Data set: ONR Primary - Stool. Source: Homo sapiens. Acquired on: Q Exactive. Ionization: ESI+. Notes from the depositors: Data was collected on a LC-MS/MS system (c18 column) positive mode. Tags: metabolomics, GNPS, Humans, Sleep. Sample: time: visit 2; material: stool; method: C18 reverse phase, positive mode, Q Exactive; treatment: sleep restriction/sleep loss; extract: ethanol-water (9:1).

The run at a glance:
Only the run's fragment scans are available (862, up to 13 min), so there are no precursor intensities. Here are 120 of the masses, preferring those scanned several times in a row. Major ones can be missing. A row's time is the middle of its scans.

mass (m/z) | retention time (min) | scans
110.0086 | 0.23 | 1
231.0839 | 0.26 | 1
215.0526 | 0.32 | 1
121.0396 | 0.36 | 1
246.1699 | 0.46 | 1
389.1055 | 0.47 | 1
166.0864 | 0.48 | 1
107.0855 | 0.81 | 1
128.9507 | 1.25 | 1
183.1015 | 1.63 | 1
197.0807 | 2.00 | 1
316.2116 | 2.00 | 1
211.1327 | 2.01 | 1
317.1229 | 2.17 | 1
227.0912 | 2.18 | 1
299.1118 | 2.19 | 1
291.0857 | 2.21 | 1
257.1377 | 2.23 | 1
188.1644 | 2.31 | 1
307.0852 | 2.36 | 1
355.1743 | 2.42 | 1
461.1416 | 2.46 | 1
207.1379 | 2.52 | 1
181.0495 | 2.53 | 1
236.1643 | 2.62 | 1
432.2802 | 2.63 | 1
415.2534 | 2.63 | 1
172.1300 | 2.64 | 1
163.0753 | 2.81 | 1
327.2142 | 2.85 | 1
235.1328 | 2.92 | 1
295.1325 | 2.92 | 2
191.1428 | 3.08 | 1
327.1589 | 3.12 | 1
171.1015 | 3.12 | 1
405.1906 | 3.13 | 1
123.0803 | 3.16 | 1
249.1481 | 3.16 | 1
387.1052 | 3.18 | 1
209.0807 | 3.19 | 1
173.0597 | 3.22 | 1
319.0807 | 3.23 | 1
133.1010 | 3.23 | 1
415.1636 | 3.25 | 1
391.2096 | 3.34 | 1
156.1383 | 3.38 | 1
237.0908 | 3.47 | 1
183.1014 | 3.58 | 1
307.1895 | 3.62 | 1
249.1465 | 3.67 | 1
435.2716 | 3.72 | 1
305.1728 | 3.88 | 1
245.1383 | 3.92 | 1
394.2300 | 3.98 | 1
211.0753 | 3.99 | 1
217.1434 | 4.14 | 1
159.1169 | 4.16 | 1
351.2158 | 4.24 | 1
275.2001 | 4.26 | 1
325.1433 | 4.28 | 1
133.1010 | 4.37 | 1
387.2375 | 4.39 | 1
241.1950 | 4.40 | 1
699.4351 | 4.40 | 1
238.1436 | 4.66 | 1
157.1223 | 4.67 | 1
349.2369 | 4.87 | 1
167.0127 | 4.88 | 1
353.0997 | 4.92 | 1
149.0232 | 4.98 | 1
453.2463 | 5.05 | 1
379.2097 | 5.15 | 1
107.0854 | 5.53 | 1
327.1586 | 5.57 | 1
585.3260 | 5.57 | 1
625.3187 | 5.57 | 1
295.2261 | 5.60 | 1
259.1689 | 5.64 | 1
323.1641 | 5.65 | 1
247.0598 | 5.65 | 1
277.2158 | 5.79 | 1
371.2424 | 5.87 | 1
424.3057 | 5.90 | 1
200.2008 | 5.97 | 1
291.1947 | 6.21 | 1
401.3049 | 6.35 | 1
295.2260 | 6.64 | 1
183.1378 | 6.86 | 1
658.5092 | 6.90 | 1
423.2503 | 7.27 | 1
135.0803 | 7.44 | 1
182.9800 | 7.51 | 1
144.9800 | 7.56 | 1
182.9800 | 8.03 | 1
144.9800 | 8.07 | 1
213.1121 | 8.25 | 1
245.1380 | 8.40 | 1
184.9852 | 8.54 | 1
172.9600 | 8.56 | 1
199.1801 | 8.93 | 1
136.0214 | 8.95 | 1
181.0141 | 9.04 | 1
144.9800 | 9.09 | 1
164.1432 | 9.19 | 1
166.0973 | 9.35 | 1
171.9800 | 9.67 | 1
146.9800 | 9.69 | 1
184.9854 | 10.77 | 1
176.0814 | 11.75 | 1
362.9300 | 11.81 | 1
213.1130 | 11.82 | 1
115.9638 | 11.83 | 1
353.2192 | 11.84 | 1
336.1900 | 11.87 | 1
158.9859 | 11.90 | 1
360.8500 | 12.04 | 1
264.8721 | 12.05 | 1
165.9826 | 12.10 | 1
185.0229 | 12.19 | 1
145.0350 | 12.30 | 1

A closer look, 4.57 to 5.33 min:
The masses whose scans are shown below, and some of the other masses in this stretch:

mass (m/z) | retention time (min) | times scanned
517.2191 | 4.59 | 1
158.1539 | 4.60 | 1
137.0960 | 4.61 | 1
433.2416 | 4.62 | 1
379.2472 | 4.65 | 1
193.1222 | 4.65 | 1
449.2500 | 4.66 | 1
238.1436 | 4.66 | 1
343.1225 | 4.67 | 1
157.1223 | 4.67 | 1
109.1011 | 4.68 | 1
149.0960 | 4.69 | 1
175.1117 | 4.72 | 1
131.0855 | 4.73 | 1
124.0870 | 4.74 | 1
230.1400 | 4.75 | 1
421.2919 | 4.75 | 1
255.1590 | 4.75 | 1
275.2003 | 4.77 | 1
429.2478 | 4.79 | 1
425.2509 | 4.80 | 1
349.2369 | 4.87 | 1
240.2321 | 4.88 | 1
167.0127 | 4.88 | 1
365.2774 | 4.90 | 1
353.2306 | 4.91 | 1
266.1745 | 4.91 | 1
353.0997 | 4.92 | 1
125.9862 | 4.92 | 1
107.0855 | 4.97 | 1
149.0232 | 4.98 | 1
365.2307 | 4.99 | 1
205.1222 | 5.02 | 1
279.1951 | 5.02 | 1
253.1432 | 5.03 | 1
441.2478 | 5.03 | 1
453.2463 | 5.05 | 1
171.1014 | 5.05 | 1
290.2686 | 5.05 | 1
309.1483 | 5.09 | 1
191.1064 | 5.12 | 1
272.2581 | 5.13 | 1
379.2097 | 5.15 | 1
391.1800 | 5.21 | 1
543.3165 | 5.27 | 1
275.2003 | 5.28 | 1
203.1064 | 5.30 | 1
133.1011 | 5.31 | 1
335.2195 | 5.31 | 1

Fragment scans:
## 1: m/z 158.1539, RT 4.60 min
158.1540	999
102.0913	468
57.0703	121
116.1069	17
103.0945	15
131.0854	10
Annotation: Likely formula C9H19NO ([M+H]+, ion C9H20NO+). Estimated probability 0.98.
Annotated peaks: 57.0703 C4H9+ | 102.0913 C5H12NO+ (C4H8 lost) | 158.1540 C9H20NO+ precursor

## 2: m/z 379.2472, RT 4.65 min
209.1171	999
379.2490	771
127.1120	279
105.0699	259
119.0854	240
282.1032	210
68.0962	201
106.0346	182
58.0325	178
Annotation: Best ion formula, uncertain: C22H35O5+. Estimated probability 0.76.
Annotated peaks: 105.0699 C8H9+ | 119.0854 C9H11+ | 127.1120 C8H15O+ | 209.1171 C12H17O3+ | 379.2490 C22H35O5+ precursor

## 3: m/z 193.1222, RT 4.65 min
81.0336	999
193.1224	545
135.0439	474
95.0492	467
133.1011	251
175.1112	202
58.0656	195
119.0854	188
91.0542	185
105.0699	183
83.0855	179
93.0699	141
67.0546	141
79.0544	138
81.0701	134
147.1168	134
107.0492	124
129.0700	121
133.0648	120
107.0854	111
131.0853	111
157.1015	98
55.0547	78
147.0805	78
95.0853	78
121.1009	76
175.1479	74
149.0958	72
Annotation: Composition C12H17O2+; not identified further. Estimated probability 0.99.
Annotated peaks: 55.0547 C4H7+ | 67.0546 C5H7+ | 79.0544 C6H7+ | 81.0336 C5H5O+ | 81.0701 C6H9+ | 83.0855 C6H11+ | 91.0542 C7H7+ | 93.0699 C7H9+ | 95.0492 C6H7O+ (C6H10O lost) | 95.0853 C7H11+ (C5H6O2 lost) | 105.0699 C8H9+ (C4H8O2 lost) | 107.0492 C7H7O+ (C5H10O lost) | 107.0854 C8H11+ (C4H6O2 lost) | 119.0854 C9H11+ (C3H6O2 lost) | 121.1009 C9H13+ (C3H4O2 lost) | 129.0700 C10H9+ | 131.0853 C10H11+ (C2H6O2 lost) | 133.0648 C9H9O+ (C3H8O lost) | 133.1011 C10H13+ (C2H4O2 lost) | 135.0439 C8H7O2+ (C4H10 lost) | 147.0805 C10H11O+ (C2H6O lost) | 147.1168 C11H15+ (CH2O2 lost) | 149.0958 C10H13O+ (C2H4O lost) | 157.1015 C12H13+ (2 H2O lost) | 175.1112 C12H15O+ (H2O lost) | 193.1224 C12H17O2+ precursor

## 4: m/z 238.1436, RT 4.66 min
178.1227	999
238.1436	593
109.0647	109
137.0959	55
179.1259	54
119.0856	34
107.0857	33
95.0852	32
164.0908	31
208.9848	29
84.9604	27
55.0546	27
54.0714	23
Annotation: Likely formula C13H19NO3 ([M+H]+, ion C13H20NO3+). Estimated probability 0.76.
Annotated peaks: 109.0647 C7H9O+ | 137.0959 C9H13O+ | 178.1227 C11H16NO+ (C2H4O2 lost) | 238.1436 C13H20NO3+ precursor

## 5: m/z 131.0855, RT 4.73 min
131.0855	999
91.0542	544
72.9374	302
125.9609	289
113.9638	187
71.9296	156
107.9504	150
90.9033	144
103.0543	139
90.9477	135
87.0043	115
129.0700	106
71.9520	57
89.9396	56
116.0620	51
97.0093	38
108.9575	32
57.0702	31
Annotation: Best ion formula, uncertain: C10H11+.

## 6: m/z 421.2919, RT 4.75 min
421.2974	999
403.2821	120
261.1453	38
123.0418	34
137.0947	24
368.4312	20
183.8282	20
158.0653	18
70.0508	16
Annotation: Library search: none. Ranked ion formulas (unconfirmed): C23H42NaO5+, score 0.12. Neutral losses: H2O to 403.2821.

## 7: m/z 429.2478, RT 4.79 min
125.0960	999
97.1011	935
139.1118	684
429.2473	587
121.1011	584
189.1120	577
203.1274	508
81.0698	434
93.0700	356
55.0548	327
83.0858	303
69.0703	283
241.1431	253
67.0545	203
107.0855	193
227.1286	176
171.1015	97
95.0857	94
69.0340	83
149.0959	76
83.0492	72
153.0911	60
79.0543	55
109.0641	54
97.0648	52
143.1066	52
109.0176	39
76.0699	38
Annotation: Composition C22H37O8+; not identified further. Estimated probability 0.98.
Annotated peaks: 55.0548 C4H7+ | 67.0545 C5H7+ | 69.0340 C4H5O+ | 69.0703 C5H9+ | 79.0543 C6H7+ | 81.0698 C6H9+ | 83.0492 C5H7O+ | 83.0858 C6H11+ | 93.0700 C7H9+ | 95.0857 C7H11+ | 97.0648 C6H9O+ | 97.1011 C7H13+ | 107.0855 C8H11+ | 109.0641 C7H9O+ | 121.1011 C9H13+ | 125.0960 C8H13O+ | 139.1118 C9H15O+ | 143.1066 C8H15O2+ | 149.0959 C10H13O+ | 153.0911 C9H13O2+ | 171.1015 C9H15O3+ | 189.1120 C9H17O4+ | 203.1274 C10H19O4+ | 227.1286 C12H19O4+ | 241.1431 C13H21O4+ | 429.2473 C22H37O8+ precursor

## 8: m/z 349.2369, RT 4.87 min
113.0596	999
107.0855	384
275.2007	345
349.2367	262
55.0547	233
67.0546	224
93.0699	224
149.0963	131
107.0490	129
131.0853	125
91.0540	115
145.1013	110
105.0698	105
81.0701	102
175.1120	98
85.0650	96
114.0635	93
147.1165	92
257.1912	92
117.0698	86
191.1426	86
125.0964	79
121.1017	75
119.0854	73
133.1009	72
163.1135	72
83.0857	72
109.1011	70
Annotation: Composition C21H33O4+; not identified further. Estimated probability 1.00.
Annotated peaks: 55.0547 C4H7+ | 67.0546 C5H7+ | 81.0701 C6H9+ | 83.0857 C6H11+ | 85.0650 C5H9O+ | 91.0540 C7H7+ | 93.0699 C7H9+ | 105.0698 C8H9+ | 107.0490 C7H7O+ | 107.0855 C8H11+ | 109.1011 C8H13+ | 113.0596 C6H9O2+ | 117.0698 C9H9+ | 119.0854 C9H11+ | 121.1017 C9H13+ | 125.0964 C8H13O+ | 131.0853 C10H11+ | 133.1009 C10H13+ | 145.1013 C11H13+ | 147.1165 C11H15+ | 149.0963 C10H13O+ | 175.1120 C12H15O+ | 191.1426 C13H19O+ | 275.2007 C18H27O2+ (C3H6O2 lost) | 349.2367 C21H33O4+ precursor

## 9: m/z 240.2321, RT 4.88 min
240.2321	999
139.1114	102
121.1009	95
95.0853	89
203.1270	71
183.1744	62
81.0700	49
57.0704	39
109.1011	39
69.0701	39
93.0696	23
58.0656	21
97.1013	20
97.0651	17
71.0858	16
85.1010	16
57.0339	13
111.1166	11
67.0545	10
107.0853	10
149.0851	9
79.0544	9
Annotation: Composition C15H30NO+; not identified further. Estimated probability 0.99.
Annotated peaks: 57.0339 C3H5O+ | 57.0704 C4H9+ | 58.0656 C3H8N+ | 67.0545 C5H7+ | 69.0701 C5H9+ | 71.0858 C5H11+ | 79.0544 C6H7+ | 81.0700 C6H9+ | 85.1010 C6H13+ | 93.0696 C7H9+ | 95.0853 C7H11+ | 97.0651 C6H9O+ | 97.1013 C7H13+ | 107.0853 C8H11+ | 109.1011 C8H13+ | 111.1166 C8H15+ | 121.1009 C9H13+ | 139.1114 C9H15O+ | 183.1744 C12H23O+ (C3H7N lost) | 240.2321 C15H30NO+ precursor

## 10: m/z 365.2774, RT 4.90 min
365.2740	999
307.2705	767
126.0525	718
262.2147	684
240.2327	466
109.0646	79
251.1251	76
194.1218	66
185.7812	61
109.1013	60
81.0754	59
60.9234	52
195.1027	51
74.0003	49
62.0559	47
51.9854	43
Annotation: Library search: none. No formula scored well. Low-mass fragments fit 109.1013 C8H13+, 109.0646 C7H9O+.

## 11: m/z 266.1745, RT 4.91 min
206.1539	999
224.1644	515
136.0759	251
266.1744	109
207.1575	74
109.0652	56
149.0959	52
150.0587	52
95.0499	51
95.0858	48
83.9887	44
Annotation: Composition C15H24NO3+; not identified further. Estimated probability 0.99.
Annotated peaks: 95.0499 C6H7O+ | 95.0858 C7H11+ | 109.0652 C7H9O+ | 136.0759 C8H10NO+ | 149.0959 C10H13O+ | 206.1539 C13H20NO+ (C2H4O2 lost) | 224.1644 C13H22NO2+ (C2H2O lost) | 266.1744 C15H24NO3+ precursor
Ranked candidates for C15H23NO3 [M+H]+: 13% 7-(2-cyano-5-oxocyclopentyl)heptyl acetate, CC(=O)OCCCCCCCC1C(=O)CCC1C#N | 87% other

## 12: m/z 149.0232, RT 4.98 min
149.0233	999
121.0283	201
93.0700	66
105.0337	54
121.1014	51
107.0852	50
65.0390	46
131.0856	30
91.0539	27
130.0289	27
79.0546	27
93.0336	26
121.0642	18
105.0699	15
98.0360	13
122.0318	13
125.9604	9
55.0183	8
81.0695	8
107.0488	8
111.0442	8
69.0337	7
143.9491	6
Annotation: Composition C8H5O3+; not identified further. Estimated probability 1.00.
Annotated peaks: 65.0390 C5H5+ (C3O3 lost) | 93.0336 C6H5O+ (C2O2 lost) | 105.0337 C7H5O+ (CO2 lost) | 121.0283 C7H5O2+ (CO lost) | 149.0233 C8H5O3+ precursor

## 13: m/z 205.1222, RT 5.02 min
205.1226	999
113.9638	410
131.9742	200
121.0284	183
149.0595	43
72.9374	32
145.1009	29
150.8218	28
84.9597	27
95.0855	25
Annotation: Likely inorganic or metal-containing ion. Estimated probability 0.80.

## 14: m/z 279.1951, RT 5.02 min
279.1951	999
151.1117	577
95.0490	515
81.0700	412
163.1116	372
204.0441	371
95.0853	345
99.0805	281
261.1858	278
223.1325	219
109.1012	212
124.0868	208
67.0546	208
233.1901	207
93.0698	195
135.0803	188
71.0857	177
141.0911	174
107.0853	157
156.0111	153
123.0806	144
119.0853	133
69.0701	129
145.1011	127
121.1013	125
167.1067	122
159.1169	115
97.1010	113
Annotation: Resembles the [M+H-H2O]+ spectrum of FA 18:3;O2 (m/z 293.2111); the precursor differs by -CH2. Ion formula C17H27O3+. The link is tentative.
Annotated peaks: 67.0546 C5H7+ | 69.0701 C5H9+ | 71.0857 C5H11+ | 81.0700 C6H9+ | 93.0698 C7H9+ | 95.0490 C6H7O+ | 95.0853 C7H11+ | 97.1010 C7H13+ | 99.0805 C6H11O+ | 107.0853 C8H11+ | 109.1012 C8H13+ | 119.0853 C9H11+ | 121.1013 C9H13+ | 123.0806 C8H11O+ | 135.0803 C9H11O+ | 145.1011 C11H13+ | 151.1117 C10H15O+ | 159.1169 C12H15+ | 163.1116 C11H15O+ | 223.1325 C13H19O3+ (C4H8 lost) | 261.1858 C17H25O2+ (H2O lost) | 279.1951 C17H27O3+ precursor

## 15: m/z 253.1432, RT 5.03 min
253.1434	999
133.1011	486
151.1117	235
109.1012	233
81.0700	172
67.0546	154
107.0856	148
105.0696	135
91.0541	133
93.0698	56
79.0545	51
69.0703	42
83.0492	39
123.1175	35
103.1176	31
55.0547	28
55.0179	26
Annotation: Composition C14H21O4+; not identified further. Estimated probability 0.99.
Annotated peaks: 55.0179 C3H3O+ | 55.0547 C4H7+ | 67.0546 C5H7+ | 69.0703 C5H9+ | 79.0545 C6H7+ | 81.0700 C6H9+ | 83.0492 C5H7O+ | 91.0541 C7H7+ | 93.0698 C7H9+ | 105.0696 C8H9+ | 107.0856 C8H11+ | 109.1012 C8H13+ | 123.1175 C9H15+ | 133.1011 C10H13+ | 151.1117 C10H15O+ | 253.1434 C14H21O4+ precursor

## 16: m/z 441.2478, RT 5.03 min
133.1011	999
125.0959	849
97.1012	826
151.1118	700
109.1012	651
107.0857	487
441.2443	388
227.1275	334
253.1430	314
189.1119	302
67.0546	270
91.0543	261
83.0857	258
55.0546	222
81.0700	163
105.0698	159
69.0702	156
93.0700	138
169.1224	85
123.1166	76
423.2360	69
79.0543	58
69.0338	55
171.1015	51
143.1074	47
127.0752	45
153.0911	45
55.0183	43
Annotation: Formula only (level 4): ion C23H37O8+; adduct uncertain.
Annotated peaks: 55.0183 C3H3O+ | 55.0546 C4H7+ | 67.0546 C5H7+ | 69.0338 C4H5O+ | 69.0702 C5H9+ | 79.0543 C6H7+ | 81.0700 C6H9+ | 83.0857 C6H11+ | 91.0543 C7H7+ | 93.0700 C7H9+ | 97.1012 C7H13+ | 105.0698 C8H9+ | 107.0857 C8H11+ | 109.1012 C8H13+ | 123.1166 C9H15+ | 125.0959 C8H13O+ | 127.0752 C7H11O2+ | 133.1011 C10H13+ | 143.1074 C8H15O2+ | 151.1118 C10H15O+ | 153.0911 C9H13O2+ | 169.1224 C10H17O2+ | 171.1015 C9H15O3+ | 189.1119 C9H17O4+ | 227.1275 C12H19O4+ | 253.1430 C14H21O4+ | 423.2360 C23H35O7+ (H2O lost) | 441.2443 C23H37O8+ precursor

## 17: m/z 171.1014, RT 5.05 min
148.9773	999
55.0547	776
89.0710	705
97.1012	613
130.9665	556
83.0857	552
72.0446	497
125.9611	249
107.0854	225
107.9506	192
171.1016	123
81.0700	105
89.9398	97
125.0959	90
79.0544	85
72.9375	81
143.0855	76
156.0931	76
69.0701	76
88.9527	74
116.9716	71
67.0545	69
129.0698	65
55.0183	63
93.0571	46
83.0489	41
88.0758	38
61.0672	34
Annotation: Composition C9H15O3+; not identified further. This ion alone may not settle the call.

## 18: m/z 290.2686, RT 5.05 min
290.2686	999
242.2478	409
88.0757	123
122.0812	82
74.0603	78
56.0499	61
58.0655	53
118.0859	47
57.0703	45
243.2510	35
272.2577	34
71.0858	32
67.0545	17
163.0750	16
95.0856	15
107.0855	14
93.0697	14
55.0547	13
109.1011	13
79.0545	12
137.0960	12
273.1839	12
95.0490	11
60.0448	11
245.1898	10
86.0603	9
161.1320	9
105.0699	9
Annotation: Composition C16H36NO3+; not identified further. Estimated probability 0.99. Class: Organonitrogen compounds.
Annotated peaks: 56.0499 C3H6N+ | 57.0703 C4H9+ | 58.0655 C3H8N+ | 67.0545 C5H7+ | 71.0858 C5H11+ | 74.0603 C3H8NO+ | 88.0757 C4H10NO+ | 118.0859 C5H12NO2+ | 122.0812 C4H12NO3+ | 242.2478 C15H32NO+ (CH4O2 lost) | 272.2577 C16H34NO2+ (H2O lost) | 290.2686 C16H36NO3+ precursor

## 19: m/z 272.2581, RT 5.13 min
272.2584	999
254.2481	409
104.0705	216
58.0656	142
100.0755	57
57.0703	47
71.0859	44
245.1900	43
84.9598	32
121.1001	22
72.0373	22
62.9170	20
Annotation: Likely formula C16H33NO2 ([M+H]+, ion C16H34NO2+). Estimated probability 0.84.
Annotated peaks: 57.0703 C4H9+ | 58.0656 C3H8N+ | 71.0859 C5H11+ | 100.0755 C5H10NO+ | 104.0705 C4H10NO2+ | 254.2481 C16H32NO+ (H2O lost) | 272.2584 C16H34NO2+ precursor
Ranked candidates for C16H33NO2 [M+H]+: 45% 2-(Dodecyldimethylammonio)acetate, CCCCCCCCCCCC[N+](C)(C)CC(=O)[O-] | 6% 4-dodecyl-4-oxidomorpholin-4-ium, CCCCCCCCCCCC[N+]1([O-])CCOCC1 | 49% other

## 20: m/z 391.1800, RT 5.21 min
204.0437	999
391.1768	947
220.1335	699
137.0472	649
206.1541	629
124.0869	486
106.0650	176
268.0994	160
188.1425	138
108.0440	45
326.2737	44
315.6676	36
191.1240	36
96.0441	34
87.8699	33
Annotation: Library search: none. Ranked ion formulas (unconfirmed): C19H27N4O3S+, score 0.13. Low-mass fragments fit 124.0869 C6H10N3+, 106.0650 C7H8N+.

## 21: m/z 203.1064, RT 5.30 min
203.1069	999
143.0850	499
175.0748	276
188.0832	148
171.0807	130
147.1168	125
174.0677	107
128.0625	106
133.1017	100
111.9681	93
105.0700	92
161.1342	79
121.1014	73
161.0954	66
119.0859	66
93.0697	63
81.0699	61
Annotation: Composition C13H15O2+; not identified further. Estimated probability 1.00.
Annotated peaks: 81.0699 C6H9+ | 93.0697 C7H9+ | 105.0700 C8H9+ (C5H6O2 lost) | 119.0859 C9H11+ (C4H4O2 lost) | 121.1014 C9H13+ (C4H2O2 lost) | 128.0625 C10H8+• | 133.1017 C10H13+ (C3H2O2 lost) | 143.0850 C11H11+ (C2H4O2 lost) | 147.1168 C11H15+ (C2O2 lost) | 161.0954 C11H13O+ (C2H2O lost) | 171.0807 C12H11O+ (CH4O lost) | 174.0677 C11H10O2+• | 175.0748 C11H11O2+ (C2H4 lost) | 188.0832 C12H12O2+• | 203.1069 C13H15O2+ precursor

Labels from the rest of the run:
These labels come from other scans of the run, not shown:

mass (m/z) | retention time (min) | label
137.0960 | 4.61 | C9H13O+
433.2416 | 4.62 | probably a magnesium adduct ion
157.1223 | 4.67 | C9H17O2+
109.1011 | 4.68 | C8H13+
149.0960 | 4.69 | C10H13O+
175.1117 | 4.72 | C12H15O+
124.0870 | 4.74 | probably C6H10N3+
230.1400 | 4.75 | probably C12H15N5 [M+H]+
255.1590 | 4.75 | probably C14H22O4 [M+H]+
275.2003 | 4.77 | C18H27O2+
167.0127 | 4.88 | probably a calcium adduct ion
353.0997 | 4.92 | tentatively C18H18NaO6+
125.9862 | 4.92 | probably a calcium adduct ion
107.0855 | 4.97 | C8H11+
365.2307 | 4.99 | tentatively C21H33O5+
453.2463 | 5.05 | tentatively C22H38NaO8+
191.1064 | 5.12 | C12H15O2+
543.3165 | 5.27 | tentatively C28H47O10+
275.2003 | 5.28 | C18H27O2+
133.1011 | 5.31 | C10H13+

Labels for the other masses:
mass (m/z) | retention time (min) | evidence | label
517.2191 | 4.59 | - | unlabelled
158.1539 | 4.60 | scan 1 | probably C9H19NO [M+H]+
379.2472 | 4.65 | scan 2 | tentatively C22H35O5+
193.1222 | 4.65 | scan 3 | C12H17O2+
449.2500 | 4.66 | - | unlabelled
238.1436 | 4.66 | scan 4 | probably C13H19NO3 [M+H]+
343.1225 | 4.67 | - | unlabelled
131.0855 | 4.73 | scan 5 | tentatively C10H11+
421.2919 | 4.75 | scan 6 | unlabelled
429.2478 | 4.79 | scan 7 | C22H37O8+
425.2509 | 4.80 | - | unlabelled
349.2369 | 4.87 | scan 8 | C21H33O4+
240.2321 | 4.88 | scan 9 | C15H30NO+
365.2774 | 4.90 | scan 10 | unlabelled
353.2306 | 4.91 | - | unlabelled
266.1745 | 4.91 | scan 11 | C15H24NO3+
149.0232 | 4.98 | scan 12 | C8H5O3+
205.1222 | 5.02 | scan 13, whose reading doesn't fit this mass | unlabelled
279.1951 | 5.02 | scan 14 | C17H27O3+
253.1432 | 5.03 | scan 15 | C14H21O4+
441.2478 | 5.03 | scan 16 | C23H37O8+
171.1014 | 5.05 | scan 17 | probably C9H15O3+
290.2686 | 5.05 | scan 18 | C16H36NO3+
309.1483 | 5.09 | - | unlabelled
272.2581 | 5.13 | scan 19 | probably C16H33NO2 [M+H]+
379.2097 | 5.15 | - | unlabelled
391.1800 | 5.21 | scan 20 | unlabelled
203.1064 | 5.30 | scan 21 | C13H15O2+
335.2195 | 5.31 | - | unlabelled